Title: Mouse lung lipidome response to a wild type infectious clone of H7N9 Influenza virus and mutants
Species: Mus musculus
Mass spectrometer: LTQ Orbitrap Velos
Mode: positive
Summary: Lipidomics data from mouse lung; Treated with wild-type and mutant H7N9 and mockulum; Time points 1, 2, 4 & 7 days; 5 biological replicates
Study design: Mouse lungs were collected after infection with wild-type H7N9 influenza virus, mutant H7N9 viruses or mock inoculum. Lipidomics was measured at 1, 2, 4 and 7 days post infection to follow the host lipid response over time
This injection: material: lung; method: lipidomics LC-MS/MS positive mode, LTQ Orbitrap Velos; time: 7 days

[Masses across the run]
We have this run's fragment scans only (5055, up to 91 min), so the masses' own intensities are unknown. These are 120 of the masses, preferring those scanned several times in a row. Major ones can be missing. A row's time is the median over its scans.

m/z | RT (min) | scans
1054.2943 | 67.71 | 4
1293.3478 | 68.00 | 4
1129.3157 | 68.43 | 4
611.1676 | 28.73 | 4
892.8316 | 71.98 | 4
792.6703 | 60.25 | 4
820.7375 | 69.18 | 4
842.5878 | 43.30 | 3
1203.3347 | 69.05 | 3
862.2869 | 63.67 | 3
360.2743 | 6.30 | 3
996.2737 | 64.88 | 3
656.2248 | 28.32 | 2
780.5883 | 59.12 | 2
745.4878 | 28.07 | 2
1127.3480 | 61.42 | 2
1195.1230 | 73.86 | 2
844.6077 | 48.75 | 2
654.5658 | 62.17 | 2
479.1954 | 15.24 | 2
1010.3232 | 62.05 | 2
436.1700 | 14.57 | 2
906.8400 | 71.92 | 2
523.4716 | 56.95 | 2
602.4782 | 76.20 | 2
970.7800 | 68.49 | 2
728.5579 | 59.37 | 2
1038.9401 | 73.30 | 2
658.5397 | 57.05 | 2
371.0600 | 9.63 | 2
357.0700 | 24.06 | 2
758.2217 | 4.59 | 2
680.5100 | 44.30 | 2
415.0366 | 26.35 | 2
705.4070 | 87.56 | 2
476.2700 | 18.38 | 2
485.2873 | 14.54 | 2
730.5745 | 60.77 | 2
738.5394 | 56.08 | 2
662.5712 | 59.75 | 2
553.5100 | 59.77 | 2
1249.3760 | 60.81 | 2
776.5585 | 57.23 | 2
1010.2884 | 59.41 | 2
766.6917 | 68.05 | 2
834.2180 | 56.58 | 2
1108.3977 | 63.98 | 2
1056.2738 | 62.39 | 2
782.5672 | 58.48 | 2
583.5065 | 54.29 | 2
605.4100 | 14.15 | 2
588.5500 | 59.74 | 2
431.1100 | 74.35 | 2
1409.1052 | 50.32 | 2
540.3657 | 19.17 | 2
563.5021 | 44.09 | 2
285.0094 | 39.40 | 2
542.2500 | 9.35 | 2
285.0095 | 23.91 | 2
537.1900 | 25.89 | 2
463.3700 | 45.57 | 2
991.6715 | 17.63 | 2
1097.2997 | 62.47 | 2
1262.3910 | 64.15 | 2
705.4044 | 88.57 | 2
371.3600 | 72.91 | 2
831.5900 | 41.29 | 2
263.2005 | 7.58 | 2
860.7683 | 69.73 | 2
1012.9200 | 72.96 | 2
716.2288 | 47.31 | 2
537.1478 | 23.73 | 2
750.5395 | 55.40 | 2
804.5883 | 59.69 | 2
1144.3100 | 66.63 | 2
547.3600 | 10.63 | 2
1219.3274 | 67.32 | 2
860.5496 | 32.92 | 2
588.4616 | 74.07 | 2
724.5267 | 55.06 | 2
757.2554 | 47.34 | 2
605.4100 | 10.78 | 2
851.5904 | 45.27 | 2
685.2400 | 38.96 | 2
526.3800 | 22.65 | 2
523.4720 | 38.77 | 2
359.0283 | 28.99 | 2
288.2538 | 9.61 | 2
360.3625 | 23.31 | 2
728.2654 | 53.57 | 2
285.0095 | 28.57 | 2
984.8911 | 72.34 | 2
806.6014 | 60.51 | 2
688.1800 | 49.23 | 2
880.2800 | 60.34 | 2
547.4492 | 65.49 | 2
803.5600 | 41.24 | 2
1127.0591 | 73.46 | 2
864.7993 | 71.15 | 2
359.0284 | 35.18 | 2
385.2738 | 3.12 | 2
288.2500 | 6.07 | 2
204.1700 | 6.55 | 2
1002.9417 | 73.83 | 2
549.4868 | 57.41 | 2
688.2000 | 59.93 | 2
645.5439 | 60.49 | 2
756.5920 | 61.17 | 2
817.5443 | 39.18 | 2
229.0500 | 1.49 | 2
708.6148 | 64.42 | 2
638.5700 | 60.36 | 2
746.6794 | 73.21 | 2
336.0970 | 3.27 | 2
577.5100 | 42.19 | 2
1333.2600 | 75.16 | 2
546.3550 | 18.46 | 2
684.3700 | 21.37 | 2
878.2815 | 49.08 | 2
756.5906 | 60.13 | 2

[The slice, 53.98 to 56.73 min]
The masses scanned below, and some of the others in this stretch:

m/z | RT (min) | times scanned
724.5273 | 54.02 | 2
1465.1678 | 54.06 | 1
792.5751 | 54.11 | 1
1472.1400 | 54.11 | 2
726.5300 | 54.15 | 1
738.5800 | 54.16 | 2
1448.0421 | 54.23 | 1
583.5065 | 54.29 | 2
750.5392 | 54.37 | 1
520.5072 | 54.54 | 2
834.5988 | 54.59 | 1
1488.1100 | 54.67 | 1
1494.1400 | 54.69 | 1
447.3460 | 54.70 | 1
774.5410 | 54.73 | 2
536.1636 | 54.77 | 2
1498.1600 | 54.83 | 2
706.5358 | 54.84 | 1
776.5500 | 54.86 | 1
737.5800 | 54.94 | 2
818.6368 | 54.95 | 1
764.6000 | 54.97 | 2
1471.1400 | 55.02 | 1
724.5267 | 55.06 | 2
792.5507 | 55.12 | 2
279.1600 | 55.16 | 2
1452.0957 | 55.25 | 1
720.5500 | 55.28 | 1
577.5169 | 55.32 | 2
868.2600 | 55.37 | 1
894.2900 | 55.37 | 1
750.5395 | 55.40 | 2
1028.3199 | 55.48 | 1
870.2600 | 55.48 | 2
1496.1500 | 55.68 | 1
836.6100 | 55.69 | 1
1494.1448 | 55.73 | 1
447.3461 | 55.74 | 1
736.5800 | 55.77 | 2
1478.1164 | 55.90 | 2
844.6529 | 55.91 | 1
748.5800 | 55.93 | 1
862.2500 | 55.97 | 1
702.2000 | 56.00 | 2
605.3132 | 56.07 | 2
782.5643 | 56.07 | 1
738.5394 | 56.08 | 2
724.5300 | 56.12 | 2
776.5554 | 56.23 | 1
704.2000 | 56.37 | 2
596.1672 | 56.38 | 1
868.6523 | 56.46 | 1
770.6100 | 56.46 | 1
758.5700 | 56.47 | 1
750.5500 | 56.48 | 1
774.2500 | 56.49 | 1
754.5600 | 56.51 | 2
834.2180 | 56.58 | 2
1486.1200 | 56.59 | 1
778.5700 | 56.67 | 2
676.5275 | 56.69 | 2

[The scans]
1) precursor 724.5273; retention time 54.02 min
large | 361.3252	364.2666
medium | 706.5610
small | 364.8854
Ion formula C41H75NO7P+; adduct and structure open. A better scan would help confirm this.

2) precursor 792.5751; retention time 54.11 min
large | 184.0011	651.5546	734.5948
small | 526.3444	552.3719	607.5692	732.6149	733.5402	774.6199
Likely formula C42H82NO10P ([M+H]+, ion C42H83NO10P+).
Peak formulas, by exact mass: 184.0011 C3H7NO6P+; 651.5546 C40H75O6+ loss of C2H8NO4P

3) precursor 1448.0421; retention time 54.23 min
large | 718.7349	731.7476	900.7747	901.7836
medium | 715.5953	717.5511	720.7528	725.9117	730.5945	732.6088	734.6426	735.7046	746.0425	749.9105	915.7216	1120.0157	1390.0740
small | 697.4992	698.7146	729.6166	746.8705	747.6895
Ion formula C82H149N2O14P2+; adduct and structure open. This ion alone may not settle the call. Much of the strong signal is not assigned to this ion.

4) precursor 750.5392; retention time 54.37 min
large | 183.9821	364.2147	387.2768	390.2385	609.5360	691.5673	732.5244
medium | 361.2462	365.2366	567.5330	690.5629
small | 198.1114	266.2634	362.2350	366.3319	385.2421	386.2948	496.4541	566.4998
Ion formula probably C43H77NO7P+. A better scan would help confirm this.

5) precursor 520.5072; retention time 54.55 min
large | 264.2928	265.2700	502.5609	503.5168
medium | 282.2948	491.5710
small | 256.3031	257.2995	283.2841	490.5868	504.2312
Ion formula C34H66NO2+; adduct and structure open. A better scan would help confirm this. Much of the strong signal is not assigned to this ion.

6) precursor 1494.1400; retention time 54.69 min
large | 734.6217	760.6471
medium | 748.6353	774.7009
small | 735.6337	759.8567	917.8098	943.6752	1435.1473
Ion formula probably C80H164N2NaO16P2+. This ion alone may not settle the call. Much of the strong signal is not assigned to this ion.

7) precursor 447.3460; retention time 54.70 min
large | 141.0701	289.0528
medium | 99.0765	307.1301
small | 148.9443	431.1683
Ion formula probably C28H47O4+. Much of the strong signal is not assigned to this ion.

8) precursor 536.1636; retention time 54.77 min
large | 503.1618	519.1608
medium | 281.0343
Likely siloxane background ion. A better scan would help confirm this.

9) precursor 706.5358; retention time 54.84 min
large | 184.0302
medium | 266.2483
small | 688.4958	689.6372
Ion formula probably C38H77NO8P+. A better scan would help confirm this.
Peak formulas, by exact mass: 266.2483 C17H32NO+

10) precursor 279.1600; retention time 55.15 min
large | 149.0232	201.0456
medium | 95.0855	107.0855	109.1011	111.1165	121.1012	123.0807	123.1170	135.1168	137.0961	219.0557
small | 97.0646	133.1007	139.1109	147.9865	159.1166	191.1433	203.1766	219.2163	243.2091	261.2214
Ion formula probably C16H23O4+.
Peak formulas, by exact mass: 95.0855 C7H11+ loss of C9H12O4; 97.0646 C6H9O+ loss of C10H14O3; 107.0855 C8H11+ loss of C8H12O4; 109.1011 C8H13+ loss of C8H10O4; 111.1165 C8H15+ loss of C8H8O4; 121.1012 C9H13+ loss of C7H10O4; 123.0807 C8H11O+ loss of C8H12O3; 123.1170 C9H15+ loss of C7H8O4; 133.1007 C10H13+ loss of C6H10O4; 135.1168 C10H15+ loss of C6H8O4; 137.0961 C9H13O+ loss of C7H10O3; 139.1109 C9H15O+ loss of C7H8O3; 149.0232 C8H5O3+ loss of C8H18O; 159.1166 C12H15+ loss of C4H8O4; 191.1433 C13H19O+ loss of C3H4O3

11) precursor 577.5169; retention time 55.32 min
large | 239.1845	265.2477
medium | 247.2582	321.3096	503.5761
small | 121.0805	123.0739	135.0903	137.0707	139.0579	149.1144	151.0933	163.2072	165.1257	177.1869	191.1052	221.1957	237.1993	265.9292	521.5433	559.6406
Ion formula C37H69O4+; adduct and structure open. A better scan would help confirm this.

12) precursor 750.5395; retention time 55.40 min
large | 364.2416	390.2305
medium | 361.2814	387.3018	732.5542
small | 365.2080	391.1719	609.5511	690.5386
Ion formula C43H77NO7P+; adduct and structure open. A better scan would help confirm this.
Peak formulas, by exact mass: 387.3018 C22H44O3P+; 390.2305 C23H35O3P+•

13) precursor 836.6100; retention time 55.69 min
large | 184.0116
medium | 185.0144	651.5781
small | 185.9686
Ion formula probably C44H86NO13+. A better scan would help confirm this. Much of the strong signal is not assigned to this ion.

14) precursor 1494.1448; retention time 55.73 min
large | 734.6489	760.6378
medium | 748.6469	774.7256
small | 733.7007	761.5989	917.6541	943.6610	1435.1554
Ion formula probably C80H164N2NaO16P2+. This ion alone may not settle the call. Much of the strong signal is not assigned to this ion.

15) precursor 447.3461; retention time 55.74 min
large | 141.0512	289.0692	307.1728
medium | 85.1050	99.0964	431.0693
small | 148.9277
Ion formula probably C28H47O4+. A better scan would help confirm this. Much of the strong signal is not assigned to this ion.

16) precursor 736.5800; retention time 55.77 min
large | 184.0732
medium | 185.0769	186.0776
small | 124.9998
Tentatively the lipid PC O-32:0;O (C40H82NO8P, [M+H]+).
Peak formulas, by exact mass: 184.0732 C5H15NO4P+

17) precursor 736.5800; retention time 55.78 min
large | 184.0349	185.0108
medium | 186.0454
Ion formula probably C40H83NO8P+. A better scan would help confirm this.

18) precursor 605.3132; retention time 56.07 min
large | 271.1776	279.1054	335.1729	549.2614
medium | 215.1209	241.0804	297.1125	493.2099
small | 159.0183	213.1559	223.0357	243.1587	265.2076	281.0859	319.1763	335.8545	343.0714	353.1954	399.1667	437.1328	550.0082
Ion formula C33H51O6P2+; adduct and structure open. A better scan would help confirm this.

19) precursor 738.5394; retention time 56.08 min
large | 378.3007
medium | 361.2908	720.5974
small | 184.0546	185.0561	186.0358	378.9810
Likely formula C42H76NO7P ([M+H]+, ion C42H77NO7P+). A better scan would help confirm this.
Peak formulas, by exact mass: 361.2908 C27H37+; 378.3007 C23H40NO3+

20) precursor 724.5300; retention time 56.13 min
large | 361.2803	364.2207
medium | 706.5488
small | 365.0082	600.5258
Ion formula probably C41H75NO7P+. A better scan would help confirm this.

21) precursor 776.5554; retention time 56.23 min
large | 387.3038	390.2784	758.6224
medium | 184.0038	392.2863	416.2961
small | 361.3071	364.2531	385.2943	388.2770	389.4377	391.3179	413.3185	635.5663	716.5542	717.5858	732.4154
Ion formula probably C45H79NO7P+.
Peak formulas, by exact mass: 416.2961 C29H38NO+

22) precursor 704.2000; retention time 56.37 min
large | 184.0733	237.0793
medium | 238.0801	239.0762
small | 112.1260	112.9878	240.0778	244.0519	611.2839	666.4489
Tentative formulas, best first: C27H39NNaO19+ 0.27.

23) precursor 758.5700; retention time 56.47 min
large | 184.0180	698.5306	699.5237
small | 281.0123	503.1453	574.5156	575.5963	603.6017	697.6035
Ion formula probably C42H81NO8P+. A better scan would help confirm this. Much of the strong signal is not assigned to this ion.

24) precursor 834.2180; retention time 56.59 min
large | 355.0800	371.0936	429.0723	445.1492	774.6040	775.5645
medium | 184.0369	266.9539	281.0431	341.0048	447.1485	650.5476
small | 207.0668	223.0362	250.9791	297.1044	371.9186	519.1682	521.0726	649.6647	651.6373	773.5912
Likely siloxane background ion. A better scan would help confirm this.

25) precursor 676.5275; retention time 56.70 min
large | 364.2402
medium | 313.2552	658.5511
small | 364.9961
Ion formula probably C37H75NO7P+. A better scan would help confirm this.

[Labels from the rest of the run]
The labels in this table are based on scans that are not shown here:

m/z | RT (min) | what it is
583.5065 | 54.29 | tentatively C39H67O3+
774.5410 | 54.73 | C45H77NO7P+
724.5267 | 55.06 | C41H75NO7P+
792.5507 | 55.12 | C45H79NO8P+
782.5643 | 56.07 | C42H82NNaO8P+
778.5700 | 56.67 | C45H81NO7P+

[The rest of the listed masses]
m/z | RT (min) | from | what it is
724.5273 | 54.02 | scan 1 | probably C41H75NO7P+
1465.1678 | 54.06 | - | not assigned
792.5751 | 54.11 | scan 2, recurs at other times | probably C42H82NO10P [M+H]+ (perhaps background, or a peak's tail)
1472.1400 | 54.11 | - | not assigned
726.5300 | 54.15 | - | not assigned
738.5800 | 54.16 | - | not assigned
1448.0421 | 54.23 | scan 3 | probably C82H149N2O14P2+ (the spectrum may be mixed)
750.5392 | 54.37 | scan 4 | tentatively C43H77NO7P+
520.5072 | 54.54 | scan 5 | probably C34H66NO2+ (the spectrum may be mixed)
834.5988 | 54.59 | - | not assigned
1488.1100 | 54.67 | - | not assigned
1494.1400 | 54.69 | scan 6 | tentatively C80H164N2NaO16P2+ (the spectrum may be mixed)
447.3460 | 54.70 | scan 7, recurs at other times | tentatively C28H47O4+ (the spectrum may be mixed) (perhaps background, or a peak's tail)
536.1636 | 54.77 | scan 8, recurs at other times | probably a siloxane background ion (perhaps background, or a peak's tail)
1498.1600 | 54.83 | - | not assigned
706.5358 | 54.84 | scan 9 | tentatively C38H77NO8P+
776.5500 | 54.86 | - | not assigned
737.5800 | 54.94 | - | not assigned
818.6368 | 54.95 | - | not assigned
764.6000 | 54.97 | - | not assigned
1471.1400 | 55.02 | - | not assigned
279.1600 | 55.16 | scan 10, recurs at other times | tentatively C16H23O4+ (perhaps background, or a peak's tail)
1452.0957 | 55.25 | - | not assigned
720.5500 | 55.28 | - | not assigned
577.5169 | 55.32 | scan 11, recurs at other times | probably C37H69O4+ (perhaps background, or a peak's tail)
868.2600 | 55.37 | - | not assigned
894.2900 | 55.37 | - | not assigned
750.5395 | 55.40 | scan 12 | probably C43H77NO7P+
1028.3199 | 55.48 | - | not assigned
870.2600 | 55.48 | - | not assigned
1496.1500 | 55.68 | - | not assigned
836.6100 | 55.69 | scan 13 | tentatively C44H86NO13+ (the spectrum may be mixed)
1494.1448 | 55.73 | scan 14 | tentatively C80H164N2NaO16P2+ (the spectrum may be mixed)
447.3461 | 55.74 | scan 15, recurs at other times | tentatively C28H47O4+ (the spectrum may be mixed) (perhaps background, or a peak's tail)
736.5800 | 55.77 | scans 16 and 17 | tentatively PC O-32:0;O, C40H82NO8P [M+H]+
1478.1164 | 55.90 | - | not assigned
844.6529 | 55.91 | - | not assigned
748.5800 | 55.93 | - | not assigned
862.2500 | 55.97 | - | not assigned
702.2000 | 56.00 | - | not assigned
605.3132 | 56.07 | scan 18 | probably C33H51O6P2+
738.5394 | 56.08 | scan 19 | probably C42H76NO7P [M+H]+
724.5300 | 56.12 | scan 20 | tentatively C41H75NO7P+
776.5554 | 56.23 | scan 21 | tentatively C45H79NO7P+
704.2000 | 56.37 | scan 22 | not assigned
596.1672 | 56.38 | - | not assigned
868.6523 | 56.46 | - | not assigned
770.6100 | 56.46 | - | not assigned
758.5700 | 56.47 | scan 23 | tentatively C42H81NO8P+ (the spectrum may be mixed)
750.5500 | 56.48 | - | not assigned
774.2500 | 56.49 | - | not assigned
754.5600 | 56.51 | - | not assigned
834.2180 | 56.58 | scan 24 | probably a siloxane background ion
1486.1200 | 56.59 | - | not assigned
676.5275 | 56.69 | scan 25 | tentatively C37H75NO7P+